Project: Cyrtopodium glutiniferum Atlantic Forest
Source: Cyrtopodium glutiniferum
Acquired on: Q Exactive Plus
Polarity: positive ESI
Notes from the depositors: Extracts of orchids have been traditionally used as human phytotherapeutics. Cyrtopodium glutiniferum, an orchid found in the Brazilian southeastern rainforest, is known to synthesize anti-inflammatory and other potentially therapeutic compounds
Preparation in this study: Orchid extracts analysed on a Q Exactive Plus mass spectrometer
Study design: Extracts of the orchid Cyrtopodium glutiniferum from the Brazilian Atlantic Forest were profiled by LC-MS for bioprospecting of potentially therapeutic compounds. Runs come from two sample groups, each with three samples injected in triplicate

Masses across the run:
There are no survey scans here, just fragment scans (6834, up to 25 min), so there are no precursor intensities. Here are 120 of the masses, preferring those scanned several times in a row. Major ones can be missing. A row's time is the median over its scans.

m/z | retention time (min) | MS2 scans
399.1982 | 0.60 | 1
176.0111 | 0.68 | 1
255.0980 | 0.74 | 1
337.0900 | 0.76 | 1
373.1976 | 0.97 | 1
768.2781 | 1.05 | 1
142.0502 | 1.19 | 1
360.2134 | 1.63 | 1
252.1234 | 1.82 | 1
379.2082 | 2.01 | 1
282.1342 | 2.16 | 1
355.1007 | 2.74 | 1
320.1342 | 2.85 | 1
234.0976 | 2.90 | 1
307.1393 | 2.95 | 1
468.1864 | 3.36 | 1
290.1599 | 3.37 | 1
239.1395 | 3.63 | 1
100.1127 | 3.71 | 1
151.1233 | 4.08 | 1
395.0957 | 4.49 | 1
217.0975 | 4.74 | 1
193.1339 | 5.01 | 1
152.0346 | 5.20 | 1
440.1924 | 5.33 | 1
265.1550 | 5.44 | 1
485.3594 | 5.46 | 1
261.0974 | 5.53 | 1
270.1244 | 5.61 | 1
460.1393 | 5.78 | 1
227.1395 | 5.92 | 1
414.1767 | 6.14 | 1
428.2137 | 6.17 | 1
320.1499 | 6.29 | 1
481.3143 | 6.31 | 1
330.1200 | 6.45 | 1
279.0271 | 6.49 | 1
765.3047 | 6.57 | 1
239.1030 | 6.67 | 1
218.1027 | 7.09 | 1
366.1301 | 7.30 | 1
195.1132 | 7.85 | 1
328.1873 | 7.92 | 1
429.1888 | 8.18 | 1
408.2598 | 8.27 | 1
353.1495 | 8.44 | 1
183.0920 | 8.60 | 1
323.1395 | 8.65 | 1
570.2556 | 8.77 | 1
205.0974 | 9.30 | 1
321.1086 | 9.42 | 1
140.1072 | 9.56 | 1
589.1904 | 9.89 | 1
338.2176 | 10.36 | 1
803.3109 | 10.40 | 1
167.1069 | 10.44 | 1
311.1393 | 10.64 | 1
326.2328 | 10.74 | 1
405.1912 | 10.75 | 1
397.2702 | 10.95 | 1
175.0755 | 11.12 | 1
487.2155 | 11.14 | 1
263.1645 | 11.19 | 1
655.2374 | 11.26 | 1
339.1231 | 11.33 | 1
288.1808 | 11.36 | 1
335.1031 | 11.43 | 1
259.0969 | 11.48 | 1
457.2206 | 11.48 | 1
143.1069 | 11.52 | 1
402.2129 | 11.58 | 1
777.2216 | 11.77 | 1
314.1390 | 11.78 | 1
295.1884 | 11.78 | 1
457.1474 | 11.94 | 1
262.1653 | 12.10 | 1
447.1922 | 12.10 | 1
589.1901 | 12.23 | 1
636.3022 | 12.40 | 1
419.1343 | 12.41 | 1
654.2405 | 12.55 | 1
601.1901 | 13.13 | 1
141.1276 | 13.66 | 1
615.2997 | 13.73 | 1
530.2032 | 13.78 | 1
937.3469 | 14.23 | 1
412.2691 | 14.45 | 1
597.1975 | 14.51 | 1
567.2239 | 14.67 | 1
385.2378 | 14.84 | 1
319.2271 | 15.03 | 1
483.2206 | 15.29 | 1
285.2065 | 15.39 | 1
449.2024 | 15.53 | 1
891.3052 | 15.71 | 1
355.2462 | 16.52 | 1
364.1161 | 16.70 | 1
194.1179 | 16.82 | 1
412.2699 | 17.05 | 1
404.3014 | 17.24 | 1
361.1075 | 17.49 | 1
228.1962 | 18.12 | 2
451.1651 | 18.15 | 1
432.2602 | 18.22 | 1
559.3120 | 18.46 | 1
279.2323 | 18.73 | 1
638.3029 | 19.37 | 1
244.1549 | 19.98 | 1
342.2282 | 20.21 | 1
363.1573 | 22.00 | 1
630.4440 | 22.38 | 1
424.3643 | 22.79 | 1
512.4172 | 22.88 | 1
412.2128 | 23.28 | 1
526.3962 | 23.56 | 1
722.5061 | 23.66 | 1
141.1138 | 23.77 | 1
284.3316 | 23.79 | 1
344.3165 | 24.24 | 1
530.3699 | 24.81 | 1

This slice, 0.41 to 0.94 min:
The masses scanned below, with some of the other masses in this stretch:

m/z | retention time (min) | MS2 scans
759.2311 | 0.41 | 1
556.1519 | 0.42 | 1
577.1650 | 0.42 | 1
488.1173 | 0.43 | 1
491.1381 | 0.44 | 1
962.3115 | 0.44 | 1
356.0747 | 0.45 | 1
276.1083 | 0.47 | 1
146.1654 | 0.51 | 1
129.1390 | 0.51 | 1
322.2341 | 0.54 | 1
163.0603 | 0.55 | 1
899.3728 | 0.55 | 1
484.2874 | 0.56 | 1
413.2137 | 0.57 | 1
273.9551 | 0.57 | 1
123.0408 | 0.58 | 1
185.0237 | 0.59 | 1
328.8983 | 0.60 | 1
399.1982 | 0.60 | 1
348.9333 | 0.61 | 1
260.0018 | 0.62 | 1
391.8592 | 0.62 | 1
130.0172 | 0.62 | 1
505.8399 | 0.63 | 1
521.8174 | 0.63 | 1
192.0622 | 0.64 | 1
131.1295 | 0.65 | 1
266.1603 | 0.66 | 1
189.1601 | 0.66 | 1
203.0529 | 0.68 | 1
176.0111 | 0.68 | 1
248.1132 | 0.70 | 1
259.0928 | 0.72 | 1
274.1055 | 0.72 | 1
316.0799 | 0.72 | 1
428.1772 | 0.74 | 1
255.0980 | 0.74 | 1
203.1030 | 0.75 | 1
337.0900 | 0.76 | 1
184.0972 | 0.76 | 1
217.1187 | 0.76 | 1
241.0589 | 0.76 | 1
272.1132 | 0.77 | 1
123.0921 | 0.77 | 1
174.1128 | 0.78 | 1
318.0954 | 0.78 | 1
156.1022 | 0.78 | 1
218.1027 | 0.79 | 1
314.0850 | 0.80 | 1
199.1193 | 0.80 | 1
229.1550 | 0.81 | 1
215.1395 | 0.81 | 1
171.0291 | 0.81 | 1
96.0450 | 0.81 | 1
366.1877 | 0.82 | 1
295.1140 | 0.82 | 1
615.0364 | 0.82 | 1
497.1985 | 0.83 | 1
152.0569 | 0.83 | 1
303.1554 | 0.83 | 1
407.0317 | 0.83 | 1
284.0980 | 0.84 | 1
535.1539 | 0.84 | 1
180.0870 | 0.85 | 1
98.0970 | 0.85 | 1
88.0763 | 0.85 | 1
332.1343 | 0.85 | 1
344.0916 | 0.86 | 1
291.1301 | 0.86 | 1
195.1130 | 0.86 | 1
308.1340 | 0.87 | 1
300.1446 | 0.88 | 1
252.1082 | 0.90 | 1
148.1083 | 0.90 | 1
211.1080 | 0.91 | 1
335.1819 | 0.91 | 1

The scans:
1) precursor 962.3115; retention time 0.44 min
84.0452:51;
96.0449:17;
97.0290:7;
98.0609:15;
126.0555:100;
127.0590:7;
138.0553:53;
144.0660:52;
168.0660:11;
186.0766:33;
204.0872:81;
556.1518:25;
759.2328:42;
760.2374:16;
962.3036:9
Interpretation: [M+H-H2O]+ of C36H57N3O28; a weak lead is CC(=O)NC1C(OCC2OC(OCC3OC(O)C(NC(C)=O)C(OC4OC(C(=O)O)C(O)C(O)C4O)C3O)C(NC(C)=O)C(OC3OC(C(=O)O)C(O)C(O)C3O)C2O)OC(CO)C(O)C1O or something close to it. Estimated probability 0.52.
Peak formulas, by exact mass: 84.0452 C4H6NO+; 96.0449 C5H6NO+; 97.0290 C5H5O2+; 98.0609 C5H8NO+; 126.0555 C6H8NO2+; 138.0553 C7H8NO2+; 144.0660 C6H10NO3+; 168.0660 C8H10NO3+; 186.0766 C8H12NO4+; 204.0872 C8H14NO5+; 759.2328 C28H43N2O22+; 962.3036 C36H56N3O27+ precursor

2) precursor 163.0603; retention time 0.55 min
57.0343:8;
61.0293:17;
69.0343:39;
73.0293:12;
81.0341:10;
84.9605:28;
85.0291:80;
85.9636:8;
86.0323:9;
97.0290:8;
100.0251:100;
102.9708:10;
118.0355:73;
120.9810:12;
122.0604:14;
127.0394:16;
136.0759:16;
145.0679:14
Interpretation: Ion formula C6H11O5+; adduct and structure open. Much of the strong signal is not assigned to this ion.

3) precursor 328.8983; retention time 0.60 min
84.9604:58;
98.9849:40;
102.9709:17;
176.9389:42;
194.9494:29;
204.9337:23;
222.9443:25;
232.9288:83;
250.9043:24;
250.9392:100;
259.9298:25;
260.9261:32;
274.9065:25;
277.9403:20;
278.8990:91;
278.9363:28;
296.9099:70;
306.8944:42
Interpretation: Reads as inorganic or metal-containing ion. Estimated probability 0.65.

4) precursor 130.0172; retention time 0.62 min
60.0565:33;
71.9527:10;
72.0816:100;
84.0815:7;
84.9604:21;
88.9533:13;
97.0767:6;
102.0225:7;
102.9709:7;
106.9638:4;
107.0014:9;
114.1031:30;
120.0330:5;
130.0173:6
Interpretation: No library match. No formula scored well. Mass differences fit C2H7N to 84.9604.

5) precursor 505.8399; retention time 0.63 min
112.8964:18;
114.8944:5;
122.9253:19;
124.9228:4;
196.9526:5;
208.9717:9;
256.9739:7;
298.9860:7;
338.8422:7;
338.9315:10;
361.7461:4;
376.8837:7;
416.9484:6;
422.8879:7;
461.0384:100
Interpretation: Reads as inorganic or metal-containing ion. Estimated probability 0.65.

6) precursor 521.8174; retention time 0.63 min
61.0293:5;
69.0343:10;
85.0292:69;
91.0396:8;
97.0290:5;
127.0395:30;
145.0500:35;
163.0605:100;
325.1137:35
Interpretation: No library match. No formula scored well. By mass alone: 145.0500 C6H9O4+, 127.0395 C6H7O3+, 97.0290 C5H5O2+, 91.0396 C3H7O3+, 85.0292 C4H5O2+, 69.0343 C4H5O+.

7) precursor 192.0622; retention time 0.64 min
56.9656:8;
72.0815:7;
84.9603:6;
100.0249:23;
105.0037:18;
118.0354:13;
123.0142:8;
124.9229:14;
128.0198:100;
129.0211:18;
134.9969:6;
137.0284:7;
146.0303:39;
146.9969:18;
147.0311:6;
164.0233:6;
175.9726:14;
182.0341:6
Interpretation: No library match. No formula scored well. By mass alone: 72.0815 C4H10N+.

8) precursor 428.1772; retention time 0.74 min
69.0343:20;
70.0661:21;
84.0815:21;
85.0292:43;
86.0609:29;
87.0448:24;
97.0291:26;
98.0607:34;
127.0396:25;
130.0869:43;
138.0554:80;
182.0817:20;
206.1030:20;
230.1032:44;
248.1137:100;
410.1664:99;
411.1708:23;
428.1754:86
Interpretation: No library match. No formula scored well. Mass differences fit C6H12O6 to 248.1137. By mass alone: 138.0554 C7H8NO2+, 130.0869 C6H12NO2+, 127.0396 C6H7O3+, 98.0607 C5H8NO+, 97.0291 C5H5O2+, 87.0448 C4H7O2+, 86.0609 C4H8NO+, 85.0292 C4H5O2+, 84.0815 C5H10N+, 69.0343 C4H5O+.

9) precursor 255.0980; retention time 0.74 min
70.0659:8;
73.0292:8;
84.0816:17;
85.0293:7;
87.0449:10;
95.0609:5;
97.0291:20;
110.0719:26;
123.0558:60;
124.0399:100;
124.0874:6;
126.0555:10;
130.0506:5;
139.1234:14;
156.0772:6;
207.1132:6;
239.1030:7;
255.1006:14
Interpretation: [M]+ of C11H15N2O5; probably Nicotinamide riboside, NC(=O)c1ccc[n+](C2OC(CO)C(O)C2O)c1 or a near isomer. Estimated probability 0.73.
Peak formulas, by exact mass: 70.0659 C4H8N+ (loss of C7H7NO5); 73.0292 C3H5O2+ (loss of C8H10N2O3); 84.0816 C5H10N+ (loss of C6H5NO5); 85.0293 C4H5O2+ (loss of C7H10N2O3); 87.0449 C4H7O2+ (loss of C7H8N2O3); 95.0609 C5H7N2+ (loss of C6H8O5); 97.0291 C5H5O2+ (loss of C6H10N2O3); 123.0558 C6H7N2O+ (loss of C5H8O4); 124.0399 C6H6NO2+ (loss of C5H9NO3); 126.0555 C6H8NO2+ (loss of C5H7NO3); 130.0506 C5H8NO3+ (loss of C6H7NO2); 139.1234 C8H15N2+ (loss of C3O5); 255.1006 C11H15N2O5+ precursor
Chance of each structure: Nicotinamide riboside, NC(=O)c1ccc[n+](C2OC(CO)C(O)C2O)c1 as [M]+ 43%; O=C(NC1OC(CO)C(O)C1O)c1ccccn1 as [M+H]+ 17%; none of these 40%

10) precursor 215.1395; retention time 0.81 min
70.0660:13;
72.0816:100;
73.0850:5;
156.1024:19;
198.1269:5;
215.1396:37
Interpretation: Ion formula C10H19N2O3+; adduct and structure open. Estimated probability 1.00. Class: Carboxylic acids and derivatives.
Peak formulas, by exact mass: 70.0660 C4H8N+ (loss of C6H11NO3); 72.0816 C4H10N+ (loss of C6H9NO3); 156.1024 C8H14NO2+ (loss of C2H5NO); 215.1396 C10H19N2O3+ precursor

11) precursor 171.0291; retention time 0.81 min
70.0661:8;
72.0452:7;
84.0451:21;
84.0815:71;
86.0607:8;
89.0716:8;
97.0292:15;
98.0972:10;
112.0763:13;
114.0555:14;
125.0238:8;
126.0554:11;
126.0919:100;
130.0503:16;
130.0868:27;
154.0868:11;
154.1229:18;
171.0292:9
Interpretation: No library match. No formula scored well. Mass differences fit C2H2O3 to 97.0292. By mass alone: 125.0238 C6H5O3+, 97.0292 C5H5O2+.

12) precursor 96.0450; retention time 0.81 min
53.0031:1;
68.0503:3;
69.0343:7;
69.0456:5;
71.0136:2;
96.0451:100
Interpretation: Ion formula probably C5H6NO+. Estimated probability 0.64.
Peak formulas, by exact mass: 53.0031 C3HO+ (loss of C2H5N); 68.0503 C4H6N+ (loss of CO); 69.0343 C4H5O+ (loss of HCN); 96.0451 C5H6NO+ precursor

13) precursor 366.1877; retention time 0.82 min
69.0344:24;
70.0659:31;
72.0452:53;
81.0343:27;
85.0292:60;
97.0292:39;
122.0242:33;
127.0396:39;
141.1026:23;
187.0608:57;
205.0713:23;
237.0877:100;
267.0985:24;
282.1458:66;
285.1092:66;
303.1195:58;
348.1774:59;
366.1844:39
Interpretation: Ion formula probably C14H28N3O8+. Estimated probability 0.61.
Peak formulas, by exact mass: 69.0344 C4H5O+; 70.0659 C4H8N+; 72.0452 C3H6NO+; 81.0343 C5H5O+; 85.0292 C4H5O2+; 97.0292 C5H5O2+; 122.0242 C6H4NO2+; 127.0396 C6H7O3+; 141.1026 C7H13N2O+; 187.0608 C8H11O5+ (loss of C6H17N3O3); 205.0713 C8H13O6+ (loss of C6H15N3O2); 237.0877 C11H13N2O4+; 267.0985 C12H15N2O5+; 282.1458 C13H20N3O4+; 285.1092 C12H17N2O6+; 303.1195 C12H19N2O7+; 348.1774 C14H26N3O7+ (loss of H2O)

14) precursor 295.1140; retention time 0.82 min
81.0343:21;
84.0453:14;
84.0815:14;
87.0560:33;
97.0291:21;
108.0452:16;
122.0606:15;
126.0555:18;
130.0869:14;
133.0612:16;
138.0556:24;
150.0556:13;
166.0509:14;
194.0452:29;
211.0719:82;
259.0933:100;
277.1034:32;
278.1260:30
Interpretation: Ion C10H19N2O8+, likely [M+H]+ of C10H18N2O8; structure open. Estimated probability 0.98.
Peak formulas, by exact mass: 81.0343 C5H5O+; 84.0453 C4H6NO+; 84.0815 C5H10N+; 87.0560 C3H7N2O+; 97.0291 C5H5O2+ (loss of C5H14N2O6); 108.0452 C6H6NO+; 122.0606 C7H8NO+; 126.0555 C6H8NO2+ (loss of C4H11NO6); 130.0869 C6H12NO2+ (loss of C4H7NO6); 133.0612 C4H9N2O3+ (loss of C6H10O5); 138.0556 C7H8NO2+; 150.0556 C8H8NO2+; 166.0509 C8H8NO3+; 194.0452 C9H8NO4+; 211.0719 C9H11N2O4+; 259.0933 C10H15N2O6+ (loss of 2 H2O)
Chance of each structure for C10H18N2O8 [M+H]+: Fructose-asparagine, NC(=O)CC(NCC(=O)C(O)C(O)C(O)CO)C(=O)O 11%; NC(=O)CC(N)C(=O)OC(C=O)C(O)C(O)C(O)CO 8%; none of these 81%

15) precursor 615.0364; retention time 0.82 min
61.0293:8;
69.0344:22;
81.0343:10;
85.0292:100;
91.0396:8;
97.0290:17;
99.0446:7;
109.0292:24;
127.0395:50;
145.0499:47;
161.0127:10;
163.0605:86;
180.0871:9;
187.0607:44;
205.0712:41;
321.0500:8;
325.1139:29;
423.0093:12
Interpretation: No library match. No formula scored well. By mass alone: 127.0395 C6H7O3+, 109.0292 C6H5O2+, 99.0446 C5H7O2+, 97.0290 C5H5O2+, 91.0396 C3H7O3+, 85.0292 C4H5O2+, 81.0343 C5H5O+.

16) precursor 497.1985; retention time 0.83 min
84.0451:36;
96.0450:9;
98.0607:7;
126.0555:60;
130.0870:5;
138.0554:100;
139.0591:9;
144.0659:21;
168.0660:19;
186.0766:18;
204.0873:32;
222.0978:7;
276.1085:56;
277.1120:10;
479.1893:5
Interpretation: Putatively (NAG)(NAM)-None (C19H32N2O13, [M+H]+): CC(=O)NC1C(OC2C(CO)OC(O)C(NC(C)=O)C2OC(C)C(=O)O)OC(CO)C(O)C1O.
Peak formulas, by exact mass: 84.0451 C4H6NO+; 98.0607 C5H8NO+; 126.0555 C6H8NO2+; 138.0554 C7H8NO2+; 144.0659 C6H10NO3+; 168.0660 C8H10NO3+; 186.0766 C8H12NO4+; 204.0873 C8H14NO5+ HexNAc oxonium; 276.1085 C11H18NO7+ (piece *C1C(CO)OC(O)C(NC(C)=O)C1OC(C)C(=O)O)

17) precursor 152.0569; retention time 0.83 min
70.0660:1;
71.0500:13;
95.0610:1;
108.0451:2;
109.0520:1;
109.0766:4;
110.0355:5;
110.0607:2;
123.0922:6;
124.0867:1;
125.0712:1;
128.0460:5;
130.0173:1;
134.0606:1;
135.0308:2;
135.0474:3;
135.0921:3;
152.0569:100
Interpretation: Ion formula C5H6N5O+; adduct and structure open.

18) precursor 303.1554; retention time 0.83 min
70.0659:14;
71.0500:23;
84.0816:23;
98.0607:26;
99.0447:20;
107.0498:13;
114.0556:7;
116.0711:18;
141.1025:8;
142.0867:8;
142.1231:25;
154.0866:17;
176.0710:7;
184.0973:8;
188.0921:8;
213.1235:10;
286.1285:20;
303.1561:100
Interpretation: [M+H]+ of C13H22N2O6; probably Mycosporine glutaminol, COC1=C(NC(CO)CCC(N)=O)CC(O)(CO)CC1=O or a near isomer. Estimated probability 0.76.
Peak formulas, by exact mass: 70.0659 C4H8N+; 71.0500 C4H7O+; 84.0816 C5H10N+; 98.0607 C5H8NO+; 99.0447 C5H7O2+; 107.0498 C7H7O+ (loss of C6H16N2O5); 114.0556 C5H8NO2+ (loss of C8H15NO4); 116.0711 C5H10NO2+ (loss of C8H13NO4); 141.1025 C7H13N2O+ (loss of C6H10O5); 142.0867 C7H12NO2+ (loss of C6H11NO4); 142.1231 C8H16NO+ (loss of C5H7NO5); 154.0866 C8H12NO2+ (loss of C5H11NO4); 176.0710 C10H10NO2+; 184.0973 C9H14NO3+ (loss of C4H9NO3); 188.0921 C8H14NO4+ (loss of C5H9NO2); 213.1235 C10H17N2O3+ (loss of C3H6O3); 303.1561 C13H23N2O6+ precursor
Chance of each structure for C13H22N2O6 [M+H]+: Mycosporine glutaminol, COC1=C(NC(CO)CCC(N)=O)CC(O)(CO)CC1=O 32%; Mycosporine-ornithine, COC1=C(NCCCC(N)C(=O)O)CC(O)(CO)CC1=O 5%; none of these 63%

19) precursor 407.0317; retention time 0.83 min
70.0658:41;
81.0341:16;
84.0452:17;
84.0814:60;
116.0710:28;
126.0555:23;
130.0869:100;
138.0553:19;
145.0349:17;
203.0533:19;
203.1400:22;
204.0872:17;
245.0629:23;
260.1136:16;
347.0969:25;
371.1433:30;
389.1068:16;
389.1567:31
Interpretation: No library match. No formula scored well. By mass alone: 138.0553 C7H8NO2+, 130.0869 C6H12NO2+, 126.0555 C6H8NO2+, 116.0710 C5H10NO2+, 84.0814 C5H10N+, 84.0452 C4H6NO+, 81.0341 C5H5O+, 70.0658 C4H8N+.

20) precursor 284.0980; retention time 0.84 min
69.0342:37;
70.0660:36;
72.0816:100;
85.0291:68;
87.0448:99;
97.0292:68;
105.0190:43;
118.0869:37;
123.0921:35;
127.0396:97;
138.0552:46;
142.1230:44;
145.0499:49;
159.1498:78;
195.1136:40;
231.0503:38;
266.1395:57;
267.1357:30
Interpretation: Ion formula C9H18NO9+; adduct and structure open. Estimated probability 0.98.
Peak formulas, by exact mass: 69.0342 C4H5O+; 85.0291 C4H5O2+ (loss of C5H13NO7); 87.0448 C4H7O2+ (loss of C5H11NO7); 97.0292 C5H5O2+; 105.0190 C3H5O4+ (loss of C6H13NO5); 127.0396 C6H7O3+; 145.0499 C6H9O4+ (loss of C3H9NO5); 231.0503 C9H11O7+ (loss of 2 H2O + NH3)

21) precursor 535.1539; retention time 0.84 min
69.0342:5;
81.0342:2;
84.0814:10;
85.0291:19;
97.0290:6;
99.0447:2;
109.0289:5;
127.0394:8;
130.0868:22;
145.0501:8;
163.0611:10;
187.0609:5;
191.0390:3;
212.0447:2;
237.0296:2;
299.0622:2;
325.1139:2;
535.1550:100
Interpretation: Elutes with scan 16, and the two masses fit one molecule, C19H32N2O13, as [M+H]+ there and [M+K]+ here. [M+K]+ of C19H32N2O13; a weak lead is (NAG)(NAM)-None, CC(=O)NC1C(OC2C(CO)OC(O)C(NC(C)=O)C2OC(C)C(=O)O)OC(CO)C(O)C1O or something close to it. Another ion of the same compound would help confirm this. Estimated probability 0.63.
Peak formulas, by exact mass: 69.0342 C4H5O+; 81.0342 C5H5O+; 84.0814 C5H10N+; 85.0291 C4H5O2+; 97.0290 C5H5O2+; 99.0447 C5H7O2+; 109.0289 C6H5O2+; 127.0394 C6H7O3+; 130.0868 C6H12NO2+; 145.0501 C6H9O4+; 163.0611 C6H11O5+; 187.0609 C8H11O5+; 299.0622 C9H15O11+; 325.1139 C12H21O10+; 535.1550 C19H32KN2O13+ precursor

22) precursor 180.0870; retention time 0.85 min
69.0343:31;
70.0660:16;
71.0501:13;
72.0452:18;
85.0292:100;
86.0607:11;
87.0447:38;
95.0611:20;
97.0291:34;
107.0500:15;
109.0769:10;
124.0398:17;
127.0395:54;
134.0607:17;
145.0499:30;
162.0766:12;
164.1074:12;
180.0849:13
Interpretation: Ion formula C6H14NO5+; adduct and structure open. Estimated probability 0.99.
Peak formulas, by exact mass: 69.0343 C4H5O+; 70.0660 C4H8N+ (loss of C2H6O5); 71.0501 C4H7O+ (loss of C2H7NO4); 72.0452 C3H6NO+ (loss of C3H8O4); 85.0292 C4H5O2+; 86.0607 C4H8NO+ (loss of C2H6O4); 87.0447 C4H7O2+ (loss of C2H7NO3); 97.0291 C5H5O2+; 127.0395 C6H7O3+ (loss of 2 H2O + NH3); 145.0499 C6H9O4+ (loss of H2O + NH3); 162.0766 C6H12NO4+ (loss of H2O)

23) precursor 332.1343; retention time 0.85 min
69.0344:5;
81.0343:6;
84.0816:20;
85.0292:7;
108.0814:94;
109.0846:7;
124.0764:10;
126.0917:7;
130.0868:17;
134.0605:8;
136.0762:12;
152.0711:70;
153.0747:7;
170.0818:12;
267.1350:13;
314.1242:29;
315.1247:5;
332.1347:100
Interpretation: Ion formula C14H22NO8+; adduct and structure open. Estimated probability 1.00.
Peak formulas, by exact mass: 69.0344 C4H5O+; 81.0343 C5H5O+; 84.0816 C5H10N+; 85.0292 C4H5O2+; 108.0814 C7H10N+; 124.0764 C7H10NO+; 126.0917 C7H12NO+; 130.0868 C6H12NO2+; 134.0605 C8H8NO+ (loss of C6H14O7); 136.0762 C8H10NO+ (loss of C6H12O7); 152.0711 C8H10NO2+ (loss of C6H12O6); 170.0818 C8H12NO3+ (loss of C6H10O5); 314.1242 C14H20NO7+ (loss of H2O); 332.1347 C14H22NO8+ precursor

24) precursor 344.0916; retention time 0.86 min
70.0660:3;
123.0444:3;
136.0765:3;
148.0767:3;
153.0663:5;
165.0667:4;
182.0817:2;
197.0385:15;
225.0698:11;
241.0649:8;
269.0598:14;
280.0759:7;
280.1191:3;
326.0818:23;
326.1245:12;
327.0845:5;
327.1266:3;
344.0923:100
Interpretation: Ion formula probably C13H18N3O6S+. Estimated probability 0.72.
Peak formulas, by exact mass: 70.0660 C4H8N+; 123.0444 C7H7O2+; 136.0765 C8H10NO+; 148.0767 C9H10NO+ (loss of C4H8N2O5S); 153.0663 C7H9N2O2+ (loss of C6H9NO4S); 165.0667 C8H9N2O2+ (loss of C5H9NO4S); 182.0817 C9H12NO3+ (loss of C4H6N2O3S); 197.0385 C8H9N2O2S+ (loss of C5H9NO4); 225.0698 C10H13N2O2S+ (loss of C3H5NO4); 241.0649 C10H13N2O3S+ (loss of C3H5NO3); 269.0598 C11H13N2O4S+ (loss of C2H5NO2); 280.0759 C12H14N3O3S+ (loss of CH2O2 + H2O); 326.0818 C13H16N3O5S+ (loss of H2O); 344.0923 C13H18N3O6S+ precursor

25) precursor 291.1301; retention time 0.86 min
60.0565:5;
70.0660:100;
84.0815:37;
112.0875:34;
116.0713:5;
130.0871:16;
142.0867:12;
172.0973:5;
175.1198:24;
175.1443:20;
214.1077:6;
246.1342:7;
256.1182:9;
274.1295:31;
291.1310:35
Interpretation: Ion C10H19N4O6+, likely [M+H]+ of C10H18N4O6; structure open. Estimated probability 0.96.
Peak formulas, by exact mass: 70.0660 C4H8N+; 84.0815 C5H10N+; 112.0875 C5H10N3+ (loss of C5H9NO6); 116.0713 C5H10NO2+ (loss of C5H9N3O4); 130.0871 C6H12NO2+ (loss of C4H7N3O4); 142.0867 C7H12NO2+ (loss of C3H7N3O4); 172.0973 C8H14NO3+ (loss of C2H5N3O3); 175.1198 C6H15N4O2+ (loss of C4H4O4); 175.1443 C8H19N2O2+ (loss of C2N2O4); 274.1295 C10H18N4O5+•; 291.1310 C10H19N4O6+ precursor
Chance of each structure for C10H18N4O6 [M+H]+: Argininosuccinic acid, N=C(NCCCC(N)C(=O)O)NC(CC(=O)O)C(=O)O 16%; N2-(3-Carboxy-2-hydroxy-1-oxopropyl)arginine, N=C(N)NCCCC(NC(=O)C(O)CC(=O)O)C(=O)O 8%; N=C(N)NCCCC(NC(=O)CC(O)C(=O)O)C(=O)O 7%; none of these 69%

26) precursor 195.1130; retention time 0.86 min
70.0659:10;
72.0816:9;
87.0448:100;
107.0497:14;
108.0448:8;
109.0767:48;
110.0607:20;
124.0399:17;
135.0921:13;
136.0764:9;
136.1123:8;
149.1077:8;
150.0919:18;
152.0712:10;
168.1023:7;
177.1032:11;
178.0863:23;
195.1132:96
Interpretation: Ion formula C10H15N2O2+; adduct and structure open. Estimated probability 0.97.
Peak formulas, by exact mass: 70.0659 C4H8N+ (loss of C6H7NO2); 72.0816 C4H10N+ (loss of C6H5NO2); 87.0448 C4H7O2+ (loss of C6H8N2); 107.0497 C7H7O+ (loss of C3H8N2O); 108.0448 C6H6NO+ (loss of C4H9NO); 109.0767 C6H9N2+ (loss of C4H6O2); 110.0607 C6H8NO+ (loss of C4H7NO); 124.0399 C6H6NO2+ (loss of C4H9N); 135.0921 C8H11N2+ (loss of C2H4O2); 136.0764 C8H10NO+ (loss of C2H5NO); 136.1123 C9H14N+ (loss of CHNO2); 149.1077 C9H13N2+ (loss of CH2O2); 150.0919 C9H12NO+ (loss of CH3NO); 152.0712 C8H10NO2+ (loss of C2H5N); 168.1023 C9H14NO2+ (loss of HCN); 177.1032 C10H13N2O+ (loss of H2O); 178.0863 C10H12NO2+ (loss of NH3); 195.1132 C10H15N2O2+ precursor

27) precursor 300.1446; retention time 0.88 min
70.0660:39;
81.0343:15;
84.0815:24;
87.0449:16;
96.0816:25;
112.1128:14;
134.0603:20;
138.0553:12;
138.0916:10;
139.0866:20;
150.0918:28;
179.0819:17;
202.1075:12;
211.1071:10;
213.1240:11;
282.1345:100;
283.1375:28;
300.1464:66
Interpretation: Ion C14H22NO6+, likely [M+H]+ of C14H21NO6; structure open. Estimated probability 0.88.
Peak formulas, by exact mass: 70.0660 C4H8N+; 81.0343 C5H5O+; 84.0815 C5H10N+; 87.0449 C4H7O2+; 96.0816 C6H10N+; 112.1128 C7H14N+ (loss of C7H8O6); 134.0603 C8H8NO+ (loss of C6H14O5); 138.0553 C7H8NO2+ (loss of C7H14O4); 138.0916 C8H12NO+ (loss of C6H10O5); 150.0918 C9H12NO+ (loss of C5H10O5); 202.1075 C9H16NO4+ (loss of C5H6O2); 282.1345 C14H20NO5+ (loss of H2O); 300.1464 C14H22NO6+ precursor

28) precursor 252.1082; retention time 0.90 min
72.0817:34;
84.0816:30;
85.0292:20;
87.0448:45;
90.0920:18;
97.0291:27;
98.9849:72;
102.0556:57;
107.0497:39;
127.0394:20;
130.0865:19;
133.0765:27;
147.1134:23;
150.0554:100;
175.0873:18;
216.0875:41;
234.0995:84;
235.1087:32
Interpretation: Ion C9H18NO7+, likely [M+H]+ of C9H17NO7; structure open. Estimated probability 0.99.
Peak formulas, by exact mass: 72.0817 C4H10N+ (loss of C5H8O7); 84.0816 C5H10N+ (loss of C4H8O7); 85.0292 C4H5O2+ (loss of C5H13NO5); 87.0448 C4H7O2+ (loss of C5H11NO5); 90.0920 C4H12NO+ (loss of C5H6O6); 97.0291 C5H5O2+; 102.0556 C4H8NO2+ (loss of C5H10O5); 107.0497 C7H7O+; 127.0394 C6H7O3+; 130.0865 C6H12NO2+ (loss of C3H6O5); 150.0554 C8H8NO2+; 216.0875 C9H14NO5+ (loss of 2 H2O)

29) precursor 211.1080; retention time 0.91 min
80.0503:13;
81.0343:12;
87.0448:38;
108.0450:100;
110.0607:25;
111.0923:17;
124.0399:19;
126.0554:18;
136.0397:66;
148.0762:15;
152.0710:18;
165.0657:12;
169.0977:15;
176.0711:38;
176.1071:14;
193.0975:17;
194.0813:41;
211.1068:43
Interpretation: Ion formula C10H15N2O3+; adduct and structure open. Estimated probability 0.99.
Peak formulas, by exact mass: 80.0503 C5H6N+ (loss of C5H9NO3); 81.0343 C5H5O+ (loss of C5H10N2O2); 87.0448 C4H7O2+ (loss of C6H8N2O); 108.0450 C6H6NO+ (loss of C4H9NO2); 110.0607 C6H8NO+ (loss of C4H7NO2); 111.0923 C6H11N2+ (loss of C4H4O3); 124.0399 C6H6NO2+ (loss of C4H9NO); 126.0554 C6H8NO2+ (loss of C4H7NO); 136.0397 C7H6NO2+ (loss of C3H9NO); 148.0762 C9H10NO+ (loss of CH5NO2); 152.0710 C8H10NO2+ (loss of C2H5NO); 169.0977 C8H13N2O2+ (loss of C2H2O); 176.0711 C10H10NO2+ (loss of H2O + NH3); 193.0975 C10H13N2O2+ (loss of H2O); 194.0813 C10H12NO3+ (loss of NH3); 211.1068 C10H15N2O3+ precursor

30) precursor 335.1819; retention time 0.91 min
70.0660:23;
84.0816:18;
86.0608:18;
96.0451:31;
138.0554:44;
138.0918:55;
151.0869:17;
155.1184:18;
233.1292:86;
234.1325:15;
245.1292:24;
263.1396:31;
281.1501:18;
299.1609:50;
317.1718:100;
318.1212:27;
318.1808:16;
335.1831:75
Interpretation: Best formula C14H26N2O7 as [M+H]+; not identified further.
Peak formulas, by exact mass: 70.0660 C4H8N+; 84.0816 C5H10N+; 86.0608 C4H8NO+; 96.0451 C5H6NO+; 138.0554 C7H8NO2+; 138.0918 C8H12NO+ (loss of C6H15NO6); 151.0869 C8H11N2O+; 155.1184 C8H15N2O+ (loss of C6H12O6); 233.1292 C13H17N2O2+; 245.1292 C14H17N2O2+; 263.1396 C14H19N2O3+; 281.1501 C14H21N2O4+ (loss of 3 H2O); 299.1609 C14H23N2O5+ (loss of 2 H2O); 317.1718 C14H25N2O6+ (loss of H2O); 335.1831 C14H27N2O7+ precursor

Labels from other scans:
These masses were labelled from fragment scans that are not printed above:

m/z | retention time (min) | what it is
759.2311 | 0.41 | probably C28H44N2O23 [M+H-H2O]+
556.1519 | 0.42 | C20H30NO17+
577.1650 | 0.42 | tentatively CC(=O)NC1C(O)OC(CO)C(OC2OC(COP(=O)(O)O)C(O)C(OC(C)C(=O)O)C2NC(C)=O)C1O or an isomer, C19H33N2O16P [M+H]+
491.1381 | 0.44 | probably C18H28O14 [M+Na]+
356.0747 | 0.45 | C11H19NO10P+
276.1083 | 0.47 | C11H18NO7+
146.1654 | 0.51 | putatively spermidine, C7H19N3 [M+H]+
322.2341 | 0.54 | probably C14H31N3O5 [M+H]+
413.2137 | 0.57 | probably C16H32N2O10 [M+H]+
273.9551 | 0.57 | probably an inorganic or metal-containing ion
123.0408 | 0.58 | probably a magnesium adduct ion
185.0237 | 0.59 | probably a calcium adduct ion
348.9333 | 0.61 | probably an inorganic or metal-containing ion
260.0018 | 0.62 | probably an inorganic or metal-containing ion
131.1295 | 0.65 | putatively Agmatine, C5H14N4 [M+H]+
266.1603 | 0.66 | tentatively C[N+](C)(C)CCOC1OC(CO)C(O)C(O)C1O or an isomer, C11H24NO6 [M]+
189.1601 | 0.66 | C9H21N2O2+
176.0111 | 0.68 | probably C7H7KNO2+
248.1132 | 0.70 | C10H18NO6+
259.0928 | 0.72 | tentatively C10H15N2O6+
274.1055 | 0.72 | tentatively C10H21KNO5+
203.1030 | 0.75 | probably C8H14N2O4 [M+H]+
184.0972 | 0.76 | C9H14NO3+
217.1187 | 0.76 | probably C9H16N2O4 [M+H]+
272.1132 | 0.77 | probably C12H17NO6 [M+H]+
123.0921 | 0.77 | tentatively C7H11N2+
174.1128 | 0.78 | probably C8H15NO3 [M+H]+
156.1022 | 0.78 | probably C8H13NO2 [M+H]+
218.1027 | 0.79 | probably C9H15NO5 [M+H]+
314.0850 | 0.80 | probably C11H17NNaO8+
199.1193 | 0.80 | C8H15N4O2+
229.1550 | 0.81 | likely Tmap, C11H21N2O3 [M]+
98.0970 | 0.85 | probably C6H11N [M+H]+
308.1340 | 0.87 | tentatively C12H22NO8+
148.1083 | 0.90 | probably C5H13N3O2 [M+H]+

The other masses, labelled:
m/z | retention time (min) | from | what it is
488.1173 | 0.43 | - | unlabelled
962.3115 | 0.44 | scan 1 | tentatively CC(=O)NC1C(OCC2OC(OCC3OC(O)C(NC(C)=O)C(OC4OC(C(=O)O)C(O)C(O)C4O)C3O)C(NC(C)=O)C(OC3OC(C(=O)O)C(O)C(O)C3O)C2O)OC(CO)C(O)C1O or an isomer, C36H57N3O28 [M+H-H2O]+
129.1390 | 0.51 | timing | probably [M+H-NH3]+ of the molecule that gives 146.1654 (putatively spermidine)
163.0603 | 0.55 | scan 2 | probably C6H11O5+ (the spectrum may be mixed)
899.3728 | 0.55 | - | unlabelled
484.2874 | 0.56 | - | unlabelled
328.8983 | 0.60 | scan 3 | probably an inorganic or metal-containing ion
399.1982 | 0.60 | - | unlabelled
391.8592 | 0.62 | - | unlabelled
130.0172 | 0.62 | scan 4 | unlabelled
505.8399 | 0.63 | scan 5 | probably an inorganic or metal-containing ion
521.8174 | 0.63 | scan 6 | unlabelled
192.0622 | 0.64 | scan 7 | unlabelled
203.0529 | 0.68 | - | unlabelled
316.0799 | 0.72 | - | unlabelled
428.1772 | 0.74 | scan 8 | unlabelled
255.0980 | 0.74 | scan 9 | likely Nicotinamide riboside or an isomer, C11H15N2O5 [M]+
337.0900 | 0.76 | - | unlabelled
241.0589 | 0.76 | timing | probably [M+K]+ of the molecule that gives 203.1030 (C8H14N2O4)
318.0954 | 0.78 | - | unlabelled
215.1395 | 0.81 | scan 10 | C10H19N2O3+
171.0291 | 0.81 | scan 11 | unlabelled
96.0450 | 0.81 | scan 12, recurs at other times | tentatively C5H6NO+ (perhaps background, or a peak's tail)
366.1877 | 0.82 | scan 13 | tentatively C14H28N3O8+
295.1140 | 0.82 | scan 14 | probably C10H18N2O8 [M+H]+
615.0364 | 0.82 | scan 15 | unlabelled
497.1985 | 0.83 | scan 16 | putatively (NAG)(NAM)-None, C19H32N2O13 [M+H]+
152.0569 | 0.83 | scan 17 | probably C5H6N5O+
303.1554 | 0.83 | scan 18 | likely Mycosporine glutaminol or an isomer, C13H22N2O6 [M+H]+
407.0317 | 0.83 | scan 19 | unlabelled
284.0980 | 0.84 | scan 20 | C9H18NO9+
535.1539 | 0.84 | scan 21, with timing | probably [M+K]+ of the molecule that gives 497.1985 (putatively (NAG)(NAM)-None)
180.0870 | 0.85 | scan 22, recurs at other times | C6H14NO5+ (perhaps background, or a peak's tail)
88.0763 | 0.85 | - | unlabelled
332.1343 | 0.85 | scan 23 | C14H22NO8+
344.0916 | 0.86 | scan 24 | tentatively C13H18N3O6S+
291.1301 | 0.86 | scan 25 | probably C10H18N4O6 [M+H]+
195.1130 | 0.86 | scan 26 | C10H15N2O2+
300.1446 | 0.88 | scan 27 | probably C14H21NO6 [M+H]+
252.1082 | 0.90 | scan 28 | probably C9H17NO7 [M+H]+
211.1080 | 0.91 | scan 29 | C10H15N2O3+
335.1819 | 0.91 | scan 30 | probably C14H26N2O7 [M+H]+

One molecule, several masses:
- At 0.51 min, 2 masses probably come from one molecule, putatively spermidine (C7H19N3): 146.1654 [M+H]+ and 129.1390 [M+H-NH3]+.
- At 0.75 min, 2 masses probably come from one molecule, C8H14N2O4: 203.1030 [M+H]+ and 241.0589 [M+K]+.
- At 0.83 min, 2 masses probably come from one molecule, putatively (NAG)(NAM)-None (C19H32N2O13): 497.1985 [M+H]+ and 535.1539 [M+K]+.